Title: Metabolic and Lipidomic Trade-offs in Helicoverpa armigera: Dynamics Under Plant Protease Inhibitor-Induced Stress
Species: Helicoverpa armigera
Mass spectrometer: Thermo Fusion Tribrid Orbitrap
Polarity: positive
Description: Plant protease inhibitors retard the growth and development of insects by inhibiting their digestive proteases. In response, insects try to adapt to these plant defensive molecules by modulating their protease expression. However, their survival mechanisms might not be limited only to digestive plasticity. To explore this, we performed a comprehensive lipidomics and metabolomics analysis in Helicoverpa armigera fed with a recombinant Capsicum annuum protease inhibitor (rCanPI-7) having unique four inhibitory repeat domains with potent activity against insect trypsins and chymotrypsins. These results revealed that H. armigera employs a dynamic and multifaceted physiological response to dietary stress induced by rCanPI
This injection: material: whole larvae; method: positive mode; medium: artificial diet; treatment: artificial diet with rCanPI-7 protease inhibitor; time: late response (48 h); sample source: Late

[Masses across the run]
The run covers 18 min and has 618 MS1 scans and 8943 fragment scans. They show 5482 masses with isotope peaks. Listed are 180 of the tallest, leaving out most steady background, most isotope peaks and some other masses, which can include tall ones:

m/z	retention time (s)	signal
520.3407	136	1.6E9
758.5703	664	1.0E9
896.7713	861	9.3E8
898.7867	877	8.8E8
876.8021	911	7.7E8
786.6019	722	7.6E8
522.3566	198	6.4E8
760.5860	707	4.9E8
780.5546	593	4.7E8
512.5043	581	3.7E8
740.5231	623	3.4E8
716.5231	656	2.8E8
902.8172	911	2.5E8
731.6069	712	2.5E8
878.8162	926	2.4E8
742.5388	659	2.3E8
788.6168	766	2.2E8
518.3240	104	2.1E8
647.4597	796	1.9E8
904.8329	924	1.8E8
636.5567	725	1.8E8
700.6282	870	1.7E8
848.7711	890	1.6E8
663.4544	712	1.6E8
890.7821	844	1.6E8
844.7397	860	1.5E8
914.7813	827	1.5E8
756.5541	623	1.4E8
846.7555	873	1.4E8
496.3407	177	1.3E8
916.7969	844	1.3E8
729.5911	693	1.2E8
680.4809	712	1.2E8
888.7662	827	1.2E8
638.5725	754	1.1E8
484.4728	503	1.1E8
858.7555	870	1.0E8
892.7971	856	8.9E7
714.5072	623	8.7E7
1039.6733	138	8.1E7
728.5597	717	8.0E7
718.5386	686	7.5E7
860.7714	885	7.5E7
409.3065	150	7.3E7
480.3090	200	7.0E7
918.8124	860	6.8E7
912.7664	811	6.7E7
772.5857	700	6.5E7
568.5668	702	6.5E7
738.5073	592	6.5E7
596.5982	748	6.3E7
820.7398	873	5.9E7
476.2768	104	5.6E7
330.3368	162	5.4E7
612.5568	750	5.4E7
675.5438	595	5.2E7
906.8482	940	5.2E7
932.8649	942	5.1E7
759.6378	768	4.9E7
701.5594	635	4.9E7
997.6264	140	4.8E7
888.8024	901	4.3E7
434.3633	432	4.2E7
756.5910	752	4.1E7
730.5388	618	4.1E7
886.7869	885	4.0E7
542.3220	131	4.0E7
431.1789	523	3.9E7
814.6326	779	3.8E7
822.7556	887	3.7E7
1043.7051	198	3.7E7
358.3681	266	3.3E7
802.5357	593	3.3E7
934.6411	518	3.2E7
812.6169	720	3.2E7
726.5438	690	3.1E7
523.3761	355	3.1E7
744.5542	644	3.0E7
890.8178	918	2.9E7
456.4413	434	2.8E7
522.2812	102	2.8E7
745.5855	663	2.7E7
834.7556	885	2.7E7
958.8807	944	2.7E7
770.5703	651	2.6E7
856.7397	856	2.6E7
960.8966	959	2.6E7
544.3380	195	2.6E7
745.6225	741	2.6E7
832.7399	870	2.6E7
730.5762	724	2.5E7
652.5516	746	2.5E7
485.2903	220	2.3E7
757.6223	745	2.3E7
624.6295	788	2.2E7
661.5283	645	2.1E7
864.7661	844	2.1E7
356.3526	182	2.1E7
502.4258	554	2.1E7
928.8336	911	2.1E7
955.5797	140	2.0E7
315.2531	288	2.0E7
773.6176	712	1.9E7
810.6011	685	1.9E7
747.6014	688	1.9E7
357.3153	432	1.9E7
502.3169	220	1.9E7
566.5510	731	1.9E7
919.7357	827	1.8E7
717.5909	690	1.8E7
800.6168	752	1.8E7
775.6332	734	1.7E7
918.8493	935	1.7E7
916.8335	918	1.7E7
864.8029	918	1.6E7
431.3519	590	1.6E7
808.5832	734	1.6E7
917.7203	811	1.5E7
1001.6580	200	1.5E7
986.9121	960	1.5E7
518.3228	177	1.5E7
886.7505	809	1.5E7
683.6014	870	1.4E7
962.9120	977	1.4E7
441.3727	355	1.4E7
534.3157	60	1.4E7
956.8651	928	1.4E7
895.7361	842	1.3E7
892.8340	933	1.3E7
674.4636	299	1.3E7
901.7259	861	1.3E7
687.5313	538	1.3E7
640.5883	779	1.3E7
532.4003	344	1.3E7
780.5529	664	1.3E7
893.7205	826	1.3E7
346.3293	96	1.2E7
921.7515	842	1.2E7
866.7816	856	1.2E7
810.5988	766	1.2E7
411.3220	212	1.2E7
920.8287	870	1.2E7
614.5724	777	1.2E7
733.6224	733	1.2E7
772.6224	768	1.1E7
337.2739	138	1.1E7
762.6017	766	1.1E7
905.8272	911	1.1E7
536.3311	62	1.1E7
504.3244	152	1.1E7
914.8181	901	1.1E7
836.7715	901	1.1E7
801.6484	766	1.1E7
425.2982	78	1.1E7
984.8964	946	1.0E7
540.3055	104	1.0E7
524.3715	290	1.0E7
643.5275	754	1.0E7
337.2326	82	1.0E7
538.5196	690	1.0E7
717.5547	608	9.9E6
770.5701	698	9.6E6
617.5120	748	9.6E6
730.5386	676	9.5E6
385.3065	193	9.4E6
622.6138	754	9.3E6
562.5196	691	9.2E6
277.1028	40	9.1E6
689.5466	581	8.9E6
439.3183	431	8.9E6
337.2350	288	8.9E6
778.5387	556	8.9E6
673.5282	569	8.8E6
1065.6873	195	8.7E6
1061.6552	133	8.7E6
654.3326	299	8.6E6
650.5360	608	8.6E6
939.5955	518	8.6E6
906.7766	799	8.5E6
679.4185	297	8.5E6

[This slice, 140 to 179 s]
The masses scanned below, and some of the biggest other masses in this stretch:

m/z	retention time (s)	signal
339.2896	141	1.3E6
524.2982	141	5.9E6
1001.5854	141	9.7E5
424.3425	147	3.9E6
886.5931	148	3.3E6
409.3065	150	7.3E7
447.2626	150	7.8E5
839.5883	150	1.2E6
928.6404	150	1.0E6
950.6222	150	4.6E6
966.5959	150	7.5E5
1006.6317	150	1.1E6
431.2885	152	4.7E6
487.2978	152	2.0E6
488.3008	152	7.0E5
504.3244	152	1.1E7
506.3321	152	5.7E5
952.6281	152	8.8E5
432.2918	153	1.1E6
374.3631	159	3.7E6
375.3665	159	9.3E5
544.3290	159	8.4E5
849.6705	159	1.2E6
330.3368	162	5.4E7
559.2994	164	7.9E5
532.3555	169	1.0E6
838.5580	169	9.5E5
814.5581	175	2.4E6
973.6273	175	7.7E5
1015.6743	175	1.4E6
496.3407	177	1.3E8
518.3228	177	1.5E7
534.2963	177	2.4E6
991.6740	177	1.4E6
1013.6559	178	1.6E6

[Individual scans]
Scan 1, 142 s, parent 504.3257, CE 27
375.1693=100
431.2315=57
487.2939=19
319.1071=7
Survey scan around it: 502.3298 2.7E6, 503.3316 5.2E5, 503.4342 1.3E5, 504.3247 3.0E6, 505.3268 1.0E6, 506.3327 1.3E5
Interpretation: Ion formula probably C29H47NO4P+.
Assigned peaks: m/z 319.1071 C17H20O4P+; m/z 375.1693 C21H28O4P+; m/z 431.2315 C25H36O4P+; m/z 487.2939 C29H44O4P+
Structure candidates for C29H43O4P [M+NH4]+, most likely first: CC(C)(C)c1cc2c(c(C(C)(C)C)c1)OP(=O)(O)Oc1c(cc(C(C)(C)C)cc1C(C)(C)C)C2, p=0.47; other, p=0.53

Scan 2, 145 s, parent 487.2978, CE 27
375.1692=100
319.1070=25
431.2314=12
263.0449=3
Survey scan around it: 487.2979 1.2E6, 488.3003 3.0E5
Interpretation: Tentatively CC(C)(C)c1cc2c(c(C(C)(C)C)c1)OP(=O)(O)Oc1c(cc(C(C)(C)C)cc1C(C)(C)C)C2 (C29H43O4P, [M+H]+).
Assigned peaks: m/z 319.1070 C17H20O4P+; m/z 375.1692 C21H28O4P+; m/z 431.2314 C25H36O4P+
Structure candidates for C29H43O4P [M+H]+, most likely first: CC(C)(C)c1cc2c(c(C(C)(C)C)c1)OP(=O)(O)Oc1c(cc(C(C)(C)C)cc1C(C)(C)C)C2, p=0.54; CC(C)(C)c1ccc2c(C(C)(C)C)c1Cc1c(C(C)(C)C)ccc(c1C(C)(C)C)OP(=O)(O)O2, p=0.04; COP1(=O)Oc2c(cc(C(C)(C)C)cc2C(C)(C)C)-c2cc(C(C)(C)C)cc(C(C)(C)C)c2O1, p=0.04; CC(C)(C)c1cc2c(c(C(C)(C)C)c1)Cc1c(cc(C(C)(C)C)cc1C(C)(C)C)OP(=O)(O)O2, p=0.04; other, p=0.34

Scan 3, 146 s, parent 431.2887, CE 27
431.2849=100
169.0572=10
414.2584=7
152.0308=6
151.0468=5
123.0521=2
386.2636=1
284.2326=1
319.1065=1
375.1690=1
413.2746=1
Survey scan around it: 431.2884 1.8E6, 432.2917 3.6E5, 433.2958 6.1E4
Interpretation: Likely formula C23H40N2O4 ([M+Na]+, ion C23H40N2NaO4+).
Assigned peaks: m/z 123.0521 C4H8N2NaO+; m/z 151.0468 C5H8N2NaO2+; m/z 152.0308 C5H7NNaO3+; m/z 169.0572 C5H10N2NaO3+; m/z 284.2326 C18H31NNa+; m/z 386.2636 C22H37NNaO3+; m/z 413.2746 C23H38N2NaO3+; m/z 414.2584 C23H37NNaO4+; m/z 431.2849 C23H40N2NaO4+ (precursor)

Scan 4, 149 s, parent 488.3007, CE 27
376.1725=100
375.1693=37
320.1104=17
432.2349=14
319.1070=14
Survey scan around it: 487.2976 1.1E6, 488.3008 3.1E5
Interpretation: Ion formula probably C29H44O4P+. The selected precursor is its M+1 isotope peak.

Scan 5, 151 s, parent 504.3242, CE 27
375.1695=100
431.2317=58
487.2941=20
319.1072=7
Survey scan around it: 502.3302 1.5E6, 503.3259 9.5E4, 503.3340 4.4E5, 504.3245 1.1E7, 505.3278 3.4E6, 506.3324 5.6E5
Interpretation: Appears at about the same time as scan 2, and together they fit one molecule, C29H43O4P, as [M+H]+ there and [M+NH4]+ here. The ion is then C29H47NO4P+.
Assigned peaks: m/z 319.1072 C17H20O4P+; m/z 375.1695 C21H28O4P+; m/z 431.2317 C25H36O4P+; m/z 487.2941 C29H44O4P+
Structure candidates for C29H43O4P [M+NH4]+, most likely first: CC(C)(C)c1cc2c(c(C(C)(C)C)c1)OP(=O)(O)Oc1c(cc(C(C)(C)C)cc1C(C)(C)C)C2, p=0.47; other, p=0.53

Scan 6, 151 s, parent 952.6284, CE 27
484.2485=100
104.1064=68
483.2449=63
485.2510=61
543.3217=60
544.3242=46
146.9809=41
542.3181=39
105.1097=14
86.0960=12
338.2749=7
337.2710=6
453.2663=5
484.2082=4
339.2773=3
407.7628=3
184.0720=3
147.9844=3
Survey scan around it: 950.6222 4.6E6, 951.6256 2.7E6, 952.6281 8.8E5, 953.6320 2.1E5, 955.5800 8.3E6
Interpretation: Small ions: 104.1064 C5H14NO+, 86.0960 C5H12N+.

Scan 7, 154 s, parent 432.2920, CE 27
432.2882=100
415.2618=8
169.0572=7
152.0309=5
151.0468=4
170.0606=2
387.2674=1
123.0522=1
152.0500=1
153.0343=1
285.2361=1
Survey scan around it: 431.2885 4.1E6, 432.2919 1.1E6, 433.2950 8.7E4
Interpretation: Likely formula C23H40N2O4 ([M+Na]+, ion C23H40N2NaO4+). The selected precursor is its M+1 isotope peak.

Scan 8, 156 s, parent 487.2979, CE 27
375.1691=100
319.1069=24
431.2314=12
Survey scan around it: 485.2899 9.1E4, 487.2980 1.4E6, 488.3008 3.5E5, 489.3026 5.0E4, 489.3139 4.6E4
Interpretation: Tentatively CC(C)(C)c1cc2c(c(C(C)(C)C)c1)OP(=O)(O)Oc1c(cc(C(C)(C)C)cc1C(C)(C)C)C2 (C29H43O4P, [M+H]+).
Assigned peaks: m/z 319.1069 C17H20O4P+; m/z 375.1691 C21H28O4P+; m/z 431.2314 C25H36O4P+
Structure candidates for C29H43O4P [M+H]+, most likely first: CC(C)(C)c1cc2c(c(C(C)(C)C)c1)OP(=O)(O)Oc1c(cc(C(C)(C)C)cc1C(C)(C)C)C2, p=0.54; CC(C)(C)c1ccc2c(C(C)(C)C)c1Cc1c(C(C)(C)C)ccc(c1C(C)(C)C)OP(=O)(O)O2, p=0.04; COP1(=O)Oc2c(cc(C(C)(C)C)cc2C(C)(C)C)-c2cc(C(C)(C)C)cc(C(C)(C)C)c2O1, p=0.04; CC(C)(C)c1cc2c(c(C(C)(C)C)c1)Cc1c(cc(C(C)(C)C)cc1C(C)(C)C)OP(=O)(O)O2, p=0.04; other, p=0.34

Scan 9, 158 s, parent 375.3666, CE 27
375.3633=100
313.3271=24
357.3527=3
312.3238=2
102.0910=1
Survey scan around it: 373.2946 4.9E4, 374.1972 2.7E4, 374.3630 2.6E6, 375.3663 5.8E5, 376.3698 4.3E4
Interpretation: The ion is C22H48NO3+. The selected precursor is its M+1 isotope peak.

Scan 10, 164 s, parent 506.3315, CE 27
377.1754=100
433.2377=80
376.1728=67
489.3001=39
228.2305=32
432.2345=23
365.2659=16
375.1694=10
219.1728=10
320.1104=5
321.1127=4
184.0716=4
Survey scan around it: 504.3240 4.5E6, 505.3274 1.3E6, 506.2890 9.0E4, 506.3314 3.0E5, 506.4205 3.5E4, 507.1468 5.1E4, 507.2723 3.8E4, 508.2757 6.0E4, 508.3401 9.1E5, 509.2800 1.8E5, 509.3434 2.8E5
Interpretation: Ion formula probably C29H47NO4P+. The selected precursor is its M+2 isotope peak.

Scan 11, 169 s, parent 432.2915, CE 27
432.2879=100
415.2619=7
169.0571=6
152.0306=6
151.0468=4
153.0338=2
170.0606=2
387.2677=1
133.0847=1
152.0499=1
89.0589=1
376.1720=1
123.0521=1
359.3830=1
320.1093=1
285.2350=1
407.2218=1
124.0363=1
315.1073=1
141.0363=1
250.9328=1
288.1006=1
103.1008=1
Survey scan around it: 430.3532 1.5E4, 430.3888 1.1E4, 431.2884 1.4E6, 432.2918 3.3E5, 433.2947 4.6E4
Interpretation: Likely formula C23H40N2O4 ([M+Na]+, ion C23H40N2NaO4+). The selected precursor is its M+1 isotope peak.

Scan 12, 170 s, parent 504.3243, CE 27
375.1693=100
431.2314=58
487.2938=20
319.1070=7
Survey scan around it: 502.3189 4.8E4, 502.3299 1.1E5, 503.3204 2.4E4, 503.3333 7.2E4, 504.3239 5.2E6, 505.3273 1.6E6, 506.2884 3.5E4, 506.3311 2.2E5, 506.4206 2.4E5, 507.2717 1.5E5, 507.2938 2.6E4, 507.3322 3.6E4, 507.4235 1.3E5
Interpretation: This mass peaks at the same time as that of scan 2, and together they fit one molecule, C29H43O4P, as [M+H]+ there and [M+NH4]+ here. That would make the ion C29H47NO4P+.
Assigned peaks: m/z 319.1070 C17H20O4P+; m/z 375.1693 C21H28O4P+; m/z 431.2314 C25H36O4P+; m/z 487.2938 C29H44O4P+
Structure candidates for C29H43O4P [M+NH4]+, most likely first: CC(C)(C)c1cc2c(c(C(C)(C)C)c1)OP(=O)(O)Oc1c(cc(C(C)(C)C)cc1C(C)(C)C)C2, p=0.47; other, p=0.53

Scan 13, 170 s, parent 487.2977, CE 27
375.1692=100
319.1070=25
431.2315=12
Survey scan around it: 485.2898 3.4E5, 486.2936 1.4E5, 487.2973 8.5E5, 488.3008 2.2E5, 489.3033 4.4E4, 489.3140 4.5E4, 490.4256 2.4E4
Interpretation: Tentatively CC(C)(C)c1cc2c(c(C(C)(C)C)c1)OP(=O)(O)Oc1c(cc(C(C)(C)C)cc1C(C)(C)C)C2 (C29H43O4P, [M+H]+).
Assigned peaks: m/z 319.1070 C17H20O4P+; m/z 375.1692 C21H28O4P+; m/z 431.2315 C25H36O4P+
Structure candidates for C29H43O4P [M+H]+, most likely first: CC(C)(C)c1cc2c(c(C(C)(C)C)c1)OP(=O)(O)Oc1c(cc(C(C)(C)C)cc1C(C)(C)C)C2, p=0.54; CC(C)(C)c1ccc2c(C(C)(C)C)c1Cc1c(C(C)(C)C)ccc(c1C(C)(C)C)OP(=O)(O)O2, p=0.04; COP1(=O)Oc2c(cc(C(C)(C)C)cc2C(C)(C)C)-c2cc(C(C)(C)C)cc(C(C)(C)C)c2O1, p=0.04; CC(C)(C)c1cc2c(c(C(C)(C)C)c1)Cc1c(cc(C(C)(C)C)cc1C(C)(C)C)OP(=O)(O)O2, p=0.04; other, p=0.34

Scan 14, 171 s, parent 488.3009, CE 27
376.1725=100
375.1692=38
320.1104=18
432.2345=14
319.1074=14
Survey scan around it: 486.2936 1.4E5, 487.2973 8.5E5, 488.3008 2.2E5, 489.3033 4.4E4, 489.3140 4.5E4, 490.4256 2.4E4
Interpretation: The ion is C29H44O4P+. The selected precursor is its M+1 isotope peak.

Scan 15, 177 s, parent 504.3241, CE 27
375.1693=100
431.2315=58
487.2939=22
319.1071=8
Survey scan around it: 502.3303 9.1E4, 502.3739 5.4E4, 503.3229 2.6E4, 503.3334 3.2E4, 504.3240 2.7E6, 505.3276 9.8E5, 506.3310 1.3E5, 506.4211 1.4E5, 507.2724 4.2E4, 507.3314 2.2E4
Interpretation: This mass peaks at the same time as that of scan 2, and together they fit one molecule, C29H43O4P, as [M+H]+ there and [M+NH4]+ here. So this ion is probably C29H47NO4P+.
Assigned peaks: m/z 319.1071 C17H20O4P+; m/z 375.1693 C21H28O4P+; m/z 431.2315 C25H36O4P+; m/z 487.2939 C29H44O4P+
Structure candidates for C29H43O4P [M+NH4]+, most likely first: CC(C)(C)c1cc2c(c(C(C)(C)C)c1)OP(=O)(O)Oc1c(cc(C(C)(C)C)cc1C(C)(C)C)C2, p=0.47; other, p=0.53

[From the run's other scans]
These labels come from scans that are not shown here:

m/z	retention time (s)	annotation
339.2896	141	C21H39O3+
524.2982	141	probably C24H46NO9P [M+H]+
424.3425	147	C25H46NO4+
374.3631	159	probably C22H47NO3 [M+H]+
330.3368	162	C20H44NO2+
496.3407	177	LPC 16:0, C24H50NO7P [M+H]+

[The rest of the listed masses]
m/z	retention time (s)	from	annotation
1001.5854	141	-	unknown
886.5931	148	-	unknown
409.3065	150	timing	probably [M+H]+ of the molecule that gives 431.2885 (C23H40N2O4)
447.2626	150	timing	probably [M+K]+ of the molecule that gives 431.2885 (C23H40N2O4)
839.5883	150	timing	probably [2M+Na]+ of the molecule that gives 431.2885 (C23H40N2O4)
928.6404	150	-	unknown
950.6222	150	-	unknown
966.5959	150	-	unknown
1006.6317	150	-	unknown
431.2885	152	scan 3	probably C23H40N2O4 [M+Na]+
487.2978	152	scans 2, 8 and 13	tentatively CC(C)(C)c1cc2c(c(C(C)(C)C)c1)OP(=O)(O)Oc1c(cc(C(C)(C)C)cc1C(C)(C)C)C2, C29H43O4P [M+H]+, usually a lab contaminant
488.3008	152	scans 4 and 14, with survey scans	probably an isotope peak of 487.2978
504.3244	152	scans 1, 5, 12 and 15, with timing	probably [M+NH4]+ of the molecule that gives 487.2978 (C29H43O4P), usually a lab contaminant
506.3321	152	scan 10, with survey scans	probably an isotope peak of 504.3244
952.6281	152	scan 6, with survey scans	probably an isotope peak of 950.6222
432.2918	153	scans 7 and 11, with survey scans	probably an isotope peak of 431.2885
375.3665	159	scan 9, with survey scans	probably an isotope peak of 374.3631
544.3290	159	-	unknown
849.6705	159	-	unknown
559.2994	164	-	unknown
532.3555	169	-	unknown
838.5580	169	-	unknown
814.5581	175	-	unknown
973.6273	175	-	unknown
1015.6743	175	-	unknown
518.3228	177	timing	probably [M+Na]+ of the molecule that gives 496.3407 (LPC 16:0)
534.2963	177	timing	probably [M+K]+ of the molecule that gives 496.3407 (LPC 16:0)
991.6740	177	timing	probably [2M+H]+ of the molecule that gives 496.3407 (LPC 16:0)
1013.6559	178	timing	probably [2M+Na]+ of the molecule that gives 496.3407 (LPC 16:0)

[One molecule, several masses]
- At 152 s, 2 masses probably come from one molecule, tentatively CC(C)(C)c1cc2c(c(C(C)(C)C)c1)OP(=O)(O)Oc1c(cc(C(C)(C)C)cc1C(C)(C)C)C2 (C29H43O4P), usually a lab contaminant: 487.2978 [M+H]+ and 504.3244 [M+NH4]+.
- At 152 s, 4 masses probably come from one molecule, C23H40N2O4: 431.2885 [M+Na]+, 409.3065 [M+H]+, 447.2626 [M+K]+ and 839.5883 [2M+Na]+.
- At 177 s, 5 masses probably come from one molecule, LPC 16:0 (C24H50NO7P): 496.3407 [M+H]+, 518.3228 [M+Na]+, 534.2963 [M+K]+, 991.6740 [2M+H]+ and 1013.6559 [2M+Na]+.